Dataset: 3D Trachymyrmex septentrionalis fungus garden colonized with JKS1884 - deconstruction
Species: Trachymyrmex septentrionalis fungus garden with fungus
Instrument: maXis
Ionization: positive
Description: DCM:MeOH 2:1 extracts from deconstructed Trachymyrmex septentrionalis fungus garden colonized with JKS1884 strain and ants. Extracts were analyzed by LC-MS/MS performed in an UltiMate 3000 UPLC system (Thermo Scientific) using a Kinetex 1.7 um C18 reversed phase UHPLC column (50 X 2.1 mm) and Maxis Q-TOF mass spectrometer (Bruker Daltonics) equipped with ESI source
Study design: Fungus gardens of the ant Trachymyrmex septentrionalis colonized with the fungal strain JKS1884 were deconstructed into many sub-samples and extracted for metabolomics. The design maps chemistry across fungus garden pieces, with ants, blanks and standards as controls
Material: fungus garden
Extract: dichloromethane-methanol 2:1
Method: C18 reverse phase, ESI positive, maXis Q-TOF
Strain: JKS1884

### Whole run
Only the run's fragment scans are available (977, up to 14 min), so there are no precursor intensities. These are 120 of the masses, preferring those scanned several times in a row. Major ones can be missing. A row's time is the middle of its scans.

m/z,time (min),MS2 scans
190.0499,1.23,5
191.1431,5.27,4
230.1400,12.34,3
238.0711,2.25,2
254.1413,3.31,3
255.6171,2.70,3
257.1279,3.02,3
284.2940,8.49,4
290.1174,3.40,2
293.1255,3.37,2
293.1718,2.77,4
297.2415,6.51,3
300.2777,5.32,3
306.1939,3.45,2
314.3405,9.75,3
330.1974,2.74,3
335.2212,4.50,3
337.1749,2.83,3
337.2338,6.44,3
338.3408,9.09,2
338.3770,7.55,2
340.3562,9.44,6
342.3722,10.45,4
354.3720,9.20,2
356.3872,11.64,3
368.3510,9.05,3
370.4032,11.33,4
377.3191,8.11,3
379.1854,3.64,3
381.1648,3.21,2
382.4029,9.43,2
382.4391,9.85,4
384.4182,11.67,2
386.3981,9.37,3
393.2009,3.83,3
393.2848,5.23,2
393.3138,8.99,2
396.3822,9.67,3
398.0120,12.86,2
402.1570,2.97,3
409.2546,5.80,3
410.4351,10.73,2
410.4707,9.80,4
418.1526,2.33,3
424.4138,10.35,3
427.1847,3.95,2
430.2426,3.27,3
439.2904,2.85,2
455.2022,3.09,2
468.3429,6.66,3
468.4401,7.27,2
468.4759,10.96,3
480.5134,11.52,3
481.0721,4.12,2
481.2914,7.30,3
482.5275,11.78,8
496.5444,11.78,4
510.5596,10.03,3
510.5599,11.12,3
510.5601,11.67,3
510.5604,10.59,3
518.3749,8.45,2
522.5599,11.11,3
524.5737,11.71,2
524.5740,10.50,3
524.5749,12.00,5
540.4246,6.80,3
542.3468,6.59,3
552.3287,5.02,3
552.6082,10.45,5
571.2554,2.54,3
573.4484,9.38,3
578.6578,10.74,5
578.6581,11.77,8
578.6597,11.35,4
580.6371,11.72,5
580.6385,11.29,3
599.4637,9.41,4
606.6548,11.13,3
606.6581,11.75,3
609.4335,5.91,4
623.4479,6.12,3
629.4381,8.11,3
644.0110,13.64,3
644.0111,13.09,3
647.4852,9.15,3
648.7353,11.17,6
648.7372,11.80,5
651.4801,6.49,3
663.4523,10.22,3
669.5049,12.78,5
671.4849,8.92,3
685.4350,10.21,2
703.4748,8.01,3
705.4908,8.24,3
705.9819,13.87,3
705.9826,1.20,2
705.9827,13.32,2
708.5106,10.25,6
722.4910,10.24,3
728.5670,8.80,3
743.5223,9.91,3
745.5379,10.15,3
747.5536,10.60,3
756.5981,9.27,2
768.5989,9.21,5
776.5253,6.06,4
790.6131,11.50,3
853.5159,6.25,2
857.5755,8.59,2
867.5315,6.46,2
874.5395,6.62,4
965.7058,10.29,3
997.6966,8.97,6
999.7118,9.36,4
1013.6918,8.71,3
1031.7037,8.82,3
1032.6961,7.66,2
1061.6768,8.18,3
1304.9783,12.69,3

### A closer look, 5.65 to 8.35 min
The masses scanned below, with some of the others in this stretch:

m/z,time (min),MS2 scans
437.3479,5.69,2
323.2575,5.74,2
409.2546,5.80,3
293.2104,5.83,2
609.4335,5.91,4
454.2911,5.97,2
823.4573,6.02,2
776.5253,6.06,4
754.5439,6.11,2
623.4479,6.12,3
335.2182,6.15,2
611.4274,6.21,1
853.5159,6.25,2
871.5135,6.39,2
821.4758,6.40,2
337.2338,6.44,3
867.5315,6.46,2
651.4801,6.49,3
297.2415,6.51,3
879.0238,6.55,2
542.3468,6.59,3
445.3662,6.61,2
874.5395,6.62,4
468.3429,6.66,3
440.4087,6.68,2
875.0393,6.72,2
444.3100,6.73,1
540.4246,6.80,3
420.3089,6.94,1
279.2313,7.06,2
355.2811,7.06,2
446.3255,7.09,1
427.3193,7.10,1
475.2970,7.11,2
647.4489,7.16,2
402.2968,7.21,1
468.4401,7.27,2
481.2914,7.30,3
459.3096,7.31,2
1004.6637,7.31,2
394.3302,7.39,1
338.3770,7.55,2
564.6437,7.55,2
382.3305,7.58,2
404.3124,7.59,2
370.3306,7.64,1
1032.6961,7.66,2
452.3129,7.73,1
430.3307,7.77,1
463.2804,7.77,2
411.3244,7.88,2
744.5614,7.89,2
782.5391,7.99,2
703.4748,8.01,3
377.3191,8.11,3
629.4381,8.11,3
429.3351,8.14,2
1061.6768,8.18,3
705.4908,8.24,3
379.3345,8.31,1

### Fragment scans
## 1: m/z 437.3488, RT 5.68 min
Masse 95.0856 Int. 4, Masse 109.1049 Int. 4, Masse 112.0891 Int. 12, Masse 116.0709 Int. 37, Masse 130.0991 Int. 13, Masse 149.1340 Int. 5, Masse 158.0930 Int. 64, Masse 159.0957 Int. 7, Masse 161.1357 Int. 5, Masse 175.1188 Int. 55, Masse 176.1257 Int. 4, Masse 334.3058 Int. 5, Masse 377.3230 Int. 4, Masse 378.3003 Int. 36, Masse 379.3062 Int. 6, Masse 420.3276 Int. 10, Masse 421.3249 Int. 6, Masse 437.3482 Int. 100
Likely formula C24H44N4O3 ([M+H]+, ion C24H45N4O3+). Confidence 0.98. Class: Carboxylic acids and derivatives.
Peak assignments:
95.0856: C7H11+
116.0709: C5H10NO2+
158.0930: C6H12N3O2+
175.1188: C6H15N4O2+
334.3058: C17H40N3O3+
378.3003: C23H40NO3+ (CH5N3 lost)
437.3482: C24H45N4O3+ (precursor)

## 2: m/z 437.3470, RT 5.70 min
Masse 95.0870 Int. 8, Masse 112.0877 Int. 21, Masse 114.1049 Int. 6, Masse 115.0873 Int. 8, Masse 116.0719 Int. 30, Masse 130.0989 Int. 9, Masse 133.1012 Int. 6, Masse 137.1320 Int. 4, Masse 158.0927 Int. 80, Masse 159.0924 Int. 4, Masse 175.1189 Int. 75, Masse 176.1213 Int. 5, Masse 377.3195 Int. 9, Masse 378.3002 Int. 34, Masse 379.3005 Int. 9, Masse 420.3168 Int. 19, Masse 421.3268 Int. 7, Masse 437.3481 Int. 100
Tentatively the lipid FA 18:2 amide of arginine (C24H44N4O3, [M+H]+). Confidence 0.50.
Peak assignments:
112.0877: C5H10N3+
115.0873: C5H11N2O+
133.1012: C10H13+
137.1320: C10H17+
158.0927: C6H12N3O2+
159.0924: C10H11N2+
175.1189: C6H15N4O2+
378.3002: C23H40NO3+ (CH5N3 lost)
437.3481: C24H45N4O3+ (precursor)

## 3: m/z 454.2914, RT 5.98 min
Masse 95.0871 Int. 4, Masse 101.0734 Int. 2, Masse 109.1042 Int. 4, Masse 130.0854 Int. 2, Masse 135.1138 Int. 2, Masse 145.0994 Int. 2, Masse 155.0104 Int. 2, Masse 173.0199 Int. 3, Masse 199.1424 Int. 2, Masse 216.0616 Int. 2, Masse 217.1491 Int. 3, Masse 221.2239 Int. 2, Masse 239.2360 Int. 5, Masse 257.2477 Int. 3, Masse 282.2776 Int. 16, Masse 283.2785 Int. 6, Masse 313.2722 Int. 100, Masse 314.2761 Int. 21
lysophosphatidylethanolamine; LPE 16:0; C21H44NO7P; [M+H]+.
Peak assignments:
239.2360: C16H31O+

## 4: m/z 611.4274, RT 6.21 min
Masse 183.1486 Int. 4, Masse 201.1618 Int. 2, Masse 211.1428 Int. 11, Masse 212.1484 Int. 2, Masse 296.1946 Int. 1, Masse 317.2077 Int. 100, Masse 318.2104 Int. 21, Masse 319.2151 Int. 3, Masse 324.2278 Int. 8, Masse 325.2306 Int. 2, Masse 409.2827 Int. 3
Composition C36H60NaO6+; not identified further. This ion alone may not settle the call. Confidence 0.97.
Peak assignments:
317.2077: C18H30NaO3+

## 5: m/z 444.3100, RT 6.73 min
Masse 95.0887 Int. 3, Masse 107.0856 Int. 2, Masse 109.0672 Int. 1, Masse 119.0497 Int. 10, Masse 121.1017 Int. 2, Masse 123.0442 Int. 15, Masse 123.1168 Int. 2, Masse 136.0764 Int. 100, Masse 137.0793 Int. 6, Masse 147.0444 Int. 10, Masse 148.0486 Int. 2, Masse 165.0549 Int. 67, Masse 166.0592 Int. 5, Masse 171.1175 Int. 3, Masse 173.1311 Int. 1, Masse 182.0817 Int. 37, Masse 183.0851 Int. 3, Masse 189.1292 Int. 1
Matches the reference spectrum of FA 18:2 amide of tyrosine: C27H41NO4, ion [M+H]+. (N-acyl amide).
Peak assignments:
107.0856: C8H11+
119.0497: C8H7O+
121.1017: C9H13+
123.0442: C7H7O2+
123.1168: C9H15+
136.0764: C8H10NO+
147.0444: C9H7O2+
165.0549: C9H9O3+
182.0817: C9H12NO3+

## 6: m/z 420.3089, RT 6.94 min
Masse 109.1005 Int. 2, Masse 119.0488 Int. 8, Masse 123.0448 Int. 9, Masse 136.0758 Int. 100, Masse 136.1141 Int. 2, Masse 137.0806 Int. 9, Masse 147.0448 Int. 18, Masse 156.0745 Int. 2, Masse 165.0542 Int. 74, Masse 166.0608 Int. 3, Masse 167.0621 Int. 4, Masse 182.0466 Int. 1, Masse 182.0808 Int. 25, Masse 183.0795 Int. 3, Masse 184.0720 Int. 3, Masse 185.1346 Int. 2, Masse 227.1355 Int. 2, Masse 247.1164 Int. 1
[M+H]+, C25H41NO4, CCCCCCCCCCCCCCCC(=O)NC(Cc1ccc(O)cc1)C(=O)O, Tyr-C16:0 [level 2] Chain, branch and double-bond positions are not determined. (Organic acids and derivatives / Carboxylic acids and derivatives).
Peak assignments:
109.1005: C8H13+
119.0488: C8H7O+
123.0448: C7H7O2+
136.0758: C8H10NO+
147.0448: C9H7O2+
165.0542: C9H9O3+
182.0808: C9H12NO3+

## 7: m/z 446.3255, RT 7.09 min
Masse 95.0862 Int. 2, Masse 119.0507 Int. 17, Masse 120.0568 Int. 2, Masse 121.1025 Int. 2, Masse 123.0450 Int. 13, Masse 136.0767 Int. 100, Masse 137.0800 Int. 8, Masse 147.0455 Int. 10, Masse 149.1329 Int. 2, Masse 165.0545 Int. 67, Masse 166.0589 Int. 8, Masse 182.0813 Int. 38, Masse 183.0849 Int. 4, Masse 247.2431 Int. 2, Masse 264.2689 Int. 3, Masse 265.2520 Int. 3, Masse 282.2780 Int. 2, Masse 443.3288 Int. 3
Composition C27H44NO4+; not identified further. Confidence 1.00. Class: Carboxylic acids and derivatives.
Peak assignments:
123.0450: C7H7O2+
136.0767: C8H10NO+
165.0545: C9H9O3+
182.0813: C9H12NO3+

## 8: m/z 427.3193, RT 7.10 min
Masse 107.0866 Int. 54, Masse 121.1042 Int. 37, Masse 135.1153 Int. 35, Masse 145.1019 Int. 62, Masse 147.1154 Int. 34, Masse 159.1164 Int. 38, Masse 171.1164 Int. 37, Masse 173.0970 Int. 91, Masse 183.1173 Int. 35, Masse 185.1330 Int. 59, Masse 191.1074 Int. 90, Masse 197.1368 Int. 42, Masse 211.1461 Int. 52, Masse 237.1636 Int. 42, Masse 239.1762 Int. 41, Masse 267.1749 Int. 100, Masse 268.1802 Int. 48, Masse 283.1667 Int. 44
Composition C28H43O3+; not identified further. Confidence 0.99. Class: Steroids and steroid derivatives.
Peak assignments:
107.0866: C8H11+
145.1019: C11H13+
159.1164: C12H15+
171.1164: C13H15+
173.0970: C12H13O+
183.1173: C14H15+
185.1330: C14H17+
191.1074: C12H15O2+
237.1636: C18H21+
267.1749: C19H23O+

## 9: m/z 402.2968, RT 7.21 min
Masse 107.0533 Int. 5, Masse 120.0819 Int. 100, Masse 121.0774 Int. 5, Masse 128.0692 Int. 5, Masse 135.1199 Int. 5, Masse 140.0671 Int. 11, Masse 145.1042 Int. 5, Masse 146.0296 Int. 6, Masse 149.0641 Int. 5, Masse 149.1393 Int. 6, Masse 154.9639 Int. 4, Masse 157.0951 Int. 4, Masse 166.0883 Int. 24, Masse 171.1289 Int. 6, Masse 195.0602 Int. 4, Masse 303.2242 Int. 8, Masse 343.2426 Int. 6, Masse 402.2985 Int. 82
Tentatively the lipid FA 18:2 amide of norvaline (C23H41NO3, [M+Na]+). This ion alone may not settle the call. Confidence 0.52.
Peak assignments:
120.0819: C8H10N+
128.0692: C4H11NNaO2+
402.2985: C23H41NNaO3+ (precursor)

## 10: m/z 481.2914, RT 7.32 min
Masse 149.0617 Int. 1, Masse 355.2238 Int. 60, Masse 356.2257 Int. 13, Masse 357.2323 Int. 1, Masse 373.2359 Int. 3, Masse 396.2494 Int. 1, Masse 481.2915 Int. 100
Likely formula C28H42O5 ([M+Na]+, ion C28H42NaO5+). Confidence 0.84. Class: Prenol lipids.
Peak assignments:
355.2238: C21H32NaO3+
481.2915: C28H42NaO5+ (precursor)

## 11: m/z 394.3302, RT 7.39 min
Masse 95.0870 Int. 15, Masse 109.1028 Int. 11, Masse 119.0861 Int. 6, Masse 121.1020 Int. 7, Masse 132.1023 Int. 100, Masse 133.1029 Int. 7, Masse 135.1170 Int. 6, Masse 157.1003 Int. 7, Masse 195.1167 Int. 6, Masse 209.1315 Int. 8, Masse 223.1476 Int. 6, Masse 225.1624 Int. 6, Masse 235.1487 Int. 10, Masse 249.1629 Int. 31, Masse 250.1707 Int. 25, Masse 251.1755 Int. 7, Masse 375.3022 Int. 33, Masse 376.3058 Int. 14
Likely formula C24H43NO3 ([M+H]+, ion C24H44NO3+). Some main peaks are unassigned, so the spectrum may be mixed.

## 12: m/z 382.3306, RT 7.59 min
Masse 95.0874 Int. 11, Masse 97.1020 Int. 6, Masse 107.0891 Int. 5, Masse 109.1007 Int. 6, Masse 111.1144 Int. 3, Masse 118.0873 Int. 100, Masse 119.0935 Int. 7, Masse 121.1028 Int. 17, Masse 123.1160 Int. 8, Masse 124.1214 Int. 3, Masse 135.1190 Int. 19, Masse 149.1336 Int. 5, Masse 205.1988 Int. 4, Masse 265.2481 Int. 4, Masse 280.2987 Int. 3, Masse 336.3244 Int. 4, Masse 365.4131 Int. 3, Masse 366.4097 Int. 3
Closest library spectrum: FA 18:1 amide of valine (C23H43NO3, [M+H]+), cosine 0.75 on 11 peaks; too weak to name it. Tentative formulas, best first: C23H44NO3+ 0.79. Top candidate: [M+H]+ of C23H43NO3. If C23H44NO3+: assigned ions: 149.1336 C11H17+, 118.0873 C5H12NO2+, 109.1007 C8H13+, 97.1020 C7H13+.

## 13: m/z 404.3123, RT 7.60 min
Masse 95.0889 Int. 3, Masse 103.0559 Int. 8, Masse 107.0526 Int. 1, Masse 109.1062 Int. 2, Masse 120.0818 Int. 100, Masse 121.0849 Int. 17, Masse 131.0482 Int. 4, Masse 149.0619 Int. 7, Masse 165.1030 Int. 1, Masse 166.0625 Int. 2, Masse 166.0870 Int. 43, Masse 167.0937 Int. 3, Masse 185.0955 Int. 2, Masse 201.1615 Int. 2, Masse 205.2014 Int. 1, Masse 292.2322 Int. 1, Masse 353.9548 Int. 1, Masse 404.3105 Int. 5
[M+H]+ of Phe-C16:0 (C25H41NO3); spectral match. CCCCCCCCCCCCCCCC(=O)NC(Cc1ccccc1)C(=O)O The spectrum does not separate it from FA 16:0 amide of phenylalanine.
Peak assignments:
120.0818: C8H10N+
166.0870: C9H12NO2+

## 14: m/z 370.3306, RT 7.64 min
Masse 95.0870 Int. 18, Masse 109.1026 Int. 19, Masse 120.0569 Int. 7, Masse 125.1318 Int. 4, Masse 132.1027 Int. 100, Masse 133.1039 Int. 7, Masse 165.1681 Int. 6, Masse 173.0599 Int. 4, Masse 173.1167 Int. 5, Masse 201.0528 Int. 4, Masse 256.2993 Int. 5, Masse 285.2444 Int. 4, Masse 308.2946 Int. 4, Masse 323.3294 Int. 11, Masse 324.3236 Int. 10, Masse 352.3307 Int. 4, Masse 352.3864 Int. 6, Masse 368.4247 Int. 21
Composition C22H44NO3+; not identified further. Confidence 1.00.
Peak assignments:
132.1027: C6H14NO2+
173.1167: C9H17O3+
256.2993: C17H38N+

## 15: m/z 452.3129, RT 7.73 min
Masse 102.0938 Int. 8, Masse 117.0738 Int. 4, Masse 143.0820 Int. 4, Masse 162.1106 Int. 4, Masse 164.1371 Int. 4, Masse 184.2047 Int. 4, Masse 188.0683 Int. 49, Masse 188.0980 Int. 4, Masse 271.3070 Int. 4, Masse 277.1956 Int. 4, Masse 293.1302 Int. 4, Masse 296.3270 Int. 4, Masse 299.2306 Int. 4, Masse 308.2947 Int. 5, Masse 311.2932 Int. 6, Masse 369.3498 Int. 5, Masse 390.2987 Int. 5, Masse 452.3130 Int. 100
Composition C27H43NNaO3+; not identified further. This ion alone may not settle the call. Confidence 0.95.
Peak assignments:
188.0683: C9H11NNaO2+
311.2932: C20H39O2+
452.3130: C27H43NNaO3+ (precursor)

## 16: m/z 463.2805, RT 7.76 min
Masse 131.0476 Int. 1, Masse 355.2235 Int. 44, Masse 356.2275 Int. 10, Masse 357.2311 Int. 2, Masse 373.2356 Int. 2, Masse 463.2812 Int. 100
Likely formula C28H40O4 ([M+Na]+, ion C28H40NaO4+). Confidence 0.76.
Structure candidates for C28H40O4 [M+Na]+, most likely first:
Jiangxienone, CC(C)C(C)C=CC(C)C1CCC2C(=CC(=O)OC3(C)CCC=CC3=O)C(=O)CCC21C (48%)
something else (52%)
Peak assignments:
355.2235: C21H32NaO3+
463.2812: C28H40NaO4+ (precursor)

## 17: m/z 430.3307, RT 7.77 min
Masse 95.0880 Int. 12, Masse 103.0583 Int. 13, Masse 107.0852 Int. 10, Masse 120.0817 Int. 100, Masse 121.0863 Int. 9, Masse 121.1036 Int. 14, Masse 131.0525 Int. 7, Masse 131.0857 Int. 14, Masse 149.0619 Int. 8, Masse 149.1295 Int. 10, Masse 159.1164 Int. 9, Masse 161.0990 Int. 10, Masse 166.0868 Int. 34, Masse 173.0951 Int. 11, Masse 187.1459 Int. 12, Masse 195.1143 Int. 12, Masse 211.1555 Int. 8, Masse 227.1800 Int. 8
Composition C27H44NO3+; not identified further. Confidence 1.00.
Peak assignments:
107.0852: C8H11+
120.0817: C8H10N+
131.0857: C10H11+
159.1164: C12H15+
166.0868: C9H12NO2+
227.1800: C17H23+

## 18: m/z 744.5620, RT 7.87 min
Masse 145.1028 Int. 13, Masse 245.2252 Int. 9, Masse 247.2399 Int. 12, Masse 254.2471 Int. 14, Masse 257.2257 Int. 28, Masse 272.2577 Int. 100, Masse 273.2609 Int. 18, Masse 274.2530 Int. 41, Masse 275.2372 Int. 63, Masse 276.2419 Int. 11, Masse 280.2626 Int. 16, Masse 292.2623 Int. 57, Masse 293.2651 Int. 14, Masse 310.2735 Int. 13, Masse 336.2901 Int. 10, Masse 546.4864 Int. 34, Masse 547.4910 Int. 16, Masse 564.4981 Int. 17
[M+H]+ of HexCer 35:2;O4, C41H77NO10. Confidence 0.92.
Peak assignments:
254.2471: C16H32NO+
257.2257: C19H29+
272.2577: C16H34NO2+
274.2530: C19H32N+
275.2372: C19H31O+
280.2626: C18H34NO+
292.2623: C19H34NO+
310.2735: C19H36NO2+
336.2901: C21H38NO2+
564.4981: C35H66NO4+

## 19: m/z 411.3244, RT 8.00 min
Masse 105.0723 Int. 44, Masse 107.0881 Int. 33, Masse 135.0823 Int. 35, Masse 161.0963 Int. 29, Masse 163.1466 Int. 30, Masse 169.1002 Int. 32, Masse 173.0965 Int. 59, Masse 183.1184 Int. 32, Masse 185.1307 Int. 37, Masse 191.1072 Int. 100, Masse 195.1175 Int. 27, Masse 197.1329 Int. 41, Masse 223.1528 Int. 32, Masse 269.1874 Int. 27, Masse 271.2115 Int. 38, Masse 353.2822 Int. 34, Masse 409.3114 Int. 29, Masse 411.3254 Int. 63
Ion formula probably C28H43O2+.

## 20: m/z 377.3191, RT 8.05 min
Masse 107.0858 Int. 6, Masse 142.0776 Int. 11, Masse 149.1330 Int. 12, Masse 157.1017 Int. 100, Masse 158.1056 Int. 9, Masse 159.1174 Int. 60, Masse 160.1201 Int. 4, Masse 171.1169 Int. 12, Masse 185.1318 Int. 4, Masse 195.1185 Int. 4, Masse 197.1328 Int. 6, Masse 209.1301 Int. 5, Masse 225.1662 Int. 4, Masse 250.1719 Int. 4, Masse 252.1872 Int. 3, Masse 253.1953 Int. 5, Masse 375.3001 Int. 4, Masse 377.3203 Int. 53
Ion formula probably C28H41+. Confidence 0.75.
Peak assignments:
107.0858: C8H11+
142.0776: C11H10+•
149.1330: C11H17+
157.1017: C12H13+
159.1174: C12H15+
171.1169: C13H15+
185.1318: C14H17+
197.1328: C15H17+
253.1953: C19H25+
377.3203: C28H41+ (precursor)

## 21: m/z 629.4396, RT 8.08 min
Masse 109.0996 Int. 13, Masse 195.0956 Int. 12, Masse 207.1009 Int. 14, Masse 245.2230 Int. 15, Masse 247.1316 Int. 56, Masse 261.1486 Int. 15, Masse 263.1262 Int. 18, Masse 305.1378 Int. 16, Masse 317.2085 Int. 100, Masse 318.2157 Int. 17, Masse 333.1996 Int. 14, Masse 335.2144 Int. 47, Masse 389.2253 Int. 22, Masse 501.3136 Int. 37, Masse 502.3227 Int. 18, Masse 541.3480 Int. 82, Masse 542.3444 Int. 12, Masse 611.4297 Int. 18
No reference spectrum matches. No confident formula. Losses from the precursor: H2O to 611.4297.

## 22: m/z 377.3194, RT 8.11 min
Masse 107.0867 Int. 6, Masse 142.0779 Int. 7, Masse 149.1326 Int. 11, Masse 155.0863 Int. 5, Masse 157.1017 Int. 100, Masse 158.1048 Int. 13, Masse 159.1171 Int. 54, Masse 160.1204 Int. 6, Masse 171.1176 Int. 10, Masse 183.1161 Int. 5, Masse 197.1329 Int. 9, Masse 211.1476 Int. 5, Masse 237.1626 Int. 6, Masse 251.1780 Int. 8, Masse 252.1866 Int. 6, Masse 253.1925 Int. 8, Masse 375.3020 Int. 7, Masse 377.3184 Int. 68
Ion formula probably C28H41+. Confidence 0.75.
Peak assignments:
149.1326: C11H17+
155.0863: C12H11+
157.1017: C12H13+
159.1171: C12H15+
171.1176: C13H15+
183.1161: C14H15+
197.1329: C15H17+
211.1476: C16H19+
377.3184: C28H41+ (precursor)

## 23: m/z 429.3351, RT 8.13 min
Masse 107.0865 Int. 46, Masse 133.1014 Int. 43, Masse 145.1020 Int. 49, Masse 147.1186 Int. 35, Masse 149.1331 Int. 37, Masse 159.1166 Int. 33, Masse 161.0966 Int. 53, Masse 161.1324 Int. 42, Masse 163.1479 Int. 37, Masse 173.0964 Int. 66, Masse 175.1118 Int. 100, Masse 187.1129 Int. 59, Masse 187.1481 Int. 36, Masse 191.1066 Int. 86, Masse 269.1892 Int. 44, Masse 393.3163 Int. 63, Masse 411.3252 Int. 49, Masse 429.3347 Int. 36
Likely formula C28H44O3 ([M+H]+, ion C28H45O3+). Confidence 0.77. Class: Steroids and steroid derivatives.
Structure candidates for C28H44O3 [M+H]+, most likely first:
Ergosterol peroxide, CC(C)C(C)C=CC(C)C1CCC2C1(C)CCC1C23C=CC2(CC(O)CCC12C)OO3 (31%)
CC(C)CC=CC(C)C1CCC2C1(C)CCC1C23C=CC2(CC(C)(O)CCC12C)OO3 (9%)
CC(C)C(C)C=CC(C)C1CCC2(C)C1CCC1C3(C)CCC(O)CC34C=CC12OO4 (4%)
something else (56%)
Peak assignments:
107.0865: C8H11+
133.1014: C10H13+
145.1020: C11H13+
149.1331: C11H17+
159.1166: C12H15+
161.0966: C11H13O+
161.1324: C12H17+
163.1479: C12H19+
173.0964: C12H13O+
175.1118: C12H15O+
187.1129: C13H15O+
187.1481: C14H19+
191.1066: C12H15O2+
269.1892: C19H25O+
393.3163: C28H41O+ (2 H2O lost)
411.3252: C28H43O2+ (H2O lost)
429.3347: C28H45O3+ (precursor)

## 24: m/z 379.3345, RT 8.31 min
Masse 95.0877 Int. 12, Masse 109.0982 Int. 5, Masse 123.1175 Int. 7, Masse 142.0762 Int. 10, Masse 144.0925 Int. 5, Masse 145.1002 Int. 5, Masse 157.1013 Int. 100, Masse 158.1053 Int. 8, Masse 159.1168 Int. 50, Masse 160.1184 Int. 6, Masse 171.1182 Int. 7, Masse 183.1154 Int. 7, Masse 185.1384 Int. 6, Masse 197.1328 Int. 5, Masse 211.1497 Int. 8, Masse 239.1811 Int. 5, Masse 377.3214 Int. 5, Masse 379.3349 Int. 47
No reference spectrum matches. Tentative formulas, best first: C28H43+ 0.64. If C28H43+: peaks explained: 239.1811 C18H23+, 197.1328 C15H17+, 159.1168 C12H15+, 157.1013 C12H13+, 123.1175 C9H15+.

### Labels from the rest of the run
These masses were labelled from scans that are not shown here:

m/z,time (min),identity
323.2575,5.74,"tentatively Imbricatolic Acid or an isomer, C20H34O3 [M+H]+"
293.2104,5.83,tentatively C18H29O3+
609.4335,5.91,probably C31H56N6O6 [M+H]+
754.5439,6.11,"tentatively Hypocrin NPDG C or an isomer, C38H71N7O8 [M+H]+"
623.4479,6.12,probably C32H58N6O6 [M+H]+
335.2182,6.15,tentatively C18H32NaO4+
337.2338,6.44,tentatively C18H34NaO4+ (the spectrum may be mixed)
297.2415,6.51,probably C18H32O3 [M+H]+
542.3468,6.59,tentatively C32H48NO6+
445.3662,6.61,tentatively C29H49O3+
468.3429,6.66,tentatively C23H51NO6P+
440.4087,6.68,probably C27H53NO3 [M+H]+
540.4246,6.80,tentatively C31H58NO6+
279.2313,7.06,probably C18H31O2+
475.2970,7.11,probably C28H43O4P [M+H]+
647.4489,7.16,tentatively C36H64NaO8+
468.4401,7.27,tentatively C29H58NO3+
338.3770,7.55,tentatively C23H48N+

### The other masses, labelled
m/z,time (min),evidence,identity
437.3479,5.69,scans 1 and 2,"tentatively FA 18:2 amide of arginine, C24H44N4O3 [M+H]+"
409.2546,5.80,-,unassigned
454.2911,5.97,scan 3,"LPE 16:0, C21H44NO7P [M+H]+"
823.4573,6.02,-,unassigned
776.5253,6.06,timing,probably [M+Na]+ of the molecule that gives 754.5439 (tentatively Hypocrin NPDG C or an isomer)
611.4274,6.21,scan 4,probably C36H60NaO6+
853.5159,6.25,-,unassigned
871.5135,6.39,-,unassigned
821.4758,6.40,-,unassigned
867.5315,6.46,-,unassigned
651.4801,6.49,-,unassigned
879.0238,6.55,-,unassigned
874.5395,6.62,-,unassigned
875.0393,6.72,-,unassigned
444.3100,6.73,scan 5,"putatively FA 18:2 amide of tyrosine, C27H41NO4 [M+H]+"
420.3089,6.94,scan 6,"putatively Tyr-C16:0 or an isomer, C25H41NO4 [M+H]+"
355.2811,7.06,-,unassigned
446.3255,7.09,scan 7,C27H44NO4+
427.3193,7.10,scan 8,C28H43O3+
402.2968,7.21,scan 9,"tentatively FA 18:2 amide of norvaline, C23H41NO3 [M+Na]+"
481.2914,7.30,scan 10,probably C28H42O5 [M+Na]+
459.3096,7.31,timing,probably [M+H]+ of the molecule that gives 481.2914 (C28H42O5)
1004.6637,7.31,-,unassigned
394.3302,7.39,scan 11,probably C24H43NO3 [M+H]+ (the spectrum may be mixed)
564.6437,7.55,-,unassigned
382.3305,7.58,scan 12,unassigned
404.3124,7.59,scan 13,"putatively Phe-C16:0 or an isomer, C25H41NO3 [M+H]+"
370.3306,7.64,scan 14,C22H44NO3+
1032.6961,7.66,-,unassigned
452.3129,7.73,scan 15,probably C27H43NNaO3+
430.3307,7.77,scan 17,C27H44NO3+
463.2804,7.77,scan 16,probably C28H40O4 [M+Na]+
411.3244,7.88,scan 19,tentatively C28H43O2+
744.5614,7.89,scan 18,"HexCer 35:2;O4, C41H77NO10 [M+H]+"
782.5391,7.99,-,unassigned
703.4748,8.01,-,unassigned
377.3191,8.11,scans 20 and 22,tentatively C28H41+
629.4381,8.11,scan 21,unassigned
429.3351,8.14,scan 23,probably C28H44O3 [M+H]+
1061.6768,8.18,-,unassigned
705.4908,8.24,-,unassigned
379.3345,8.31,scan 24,unassigned

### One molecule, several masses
- At 6.11 min, 2 masses probably come from one molecule, tentatively Hypocrin NPDG C or an isomer (C38H71N7O8): 754.5439 [M+H]+ and 776.5253 [M+Na]+.
- At 7.30 min, 2 masses probably come from one molecule, C28H42O5: 481.2914 [M+Na]+ and 459.3096 [M+H]+.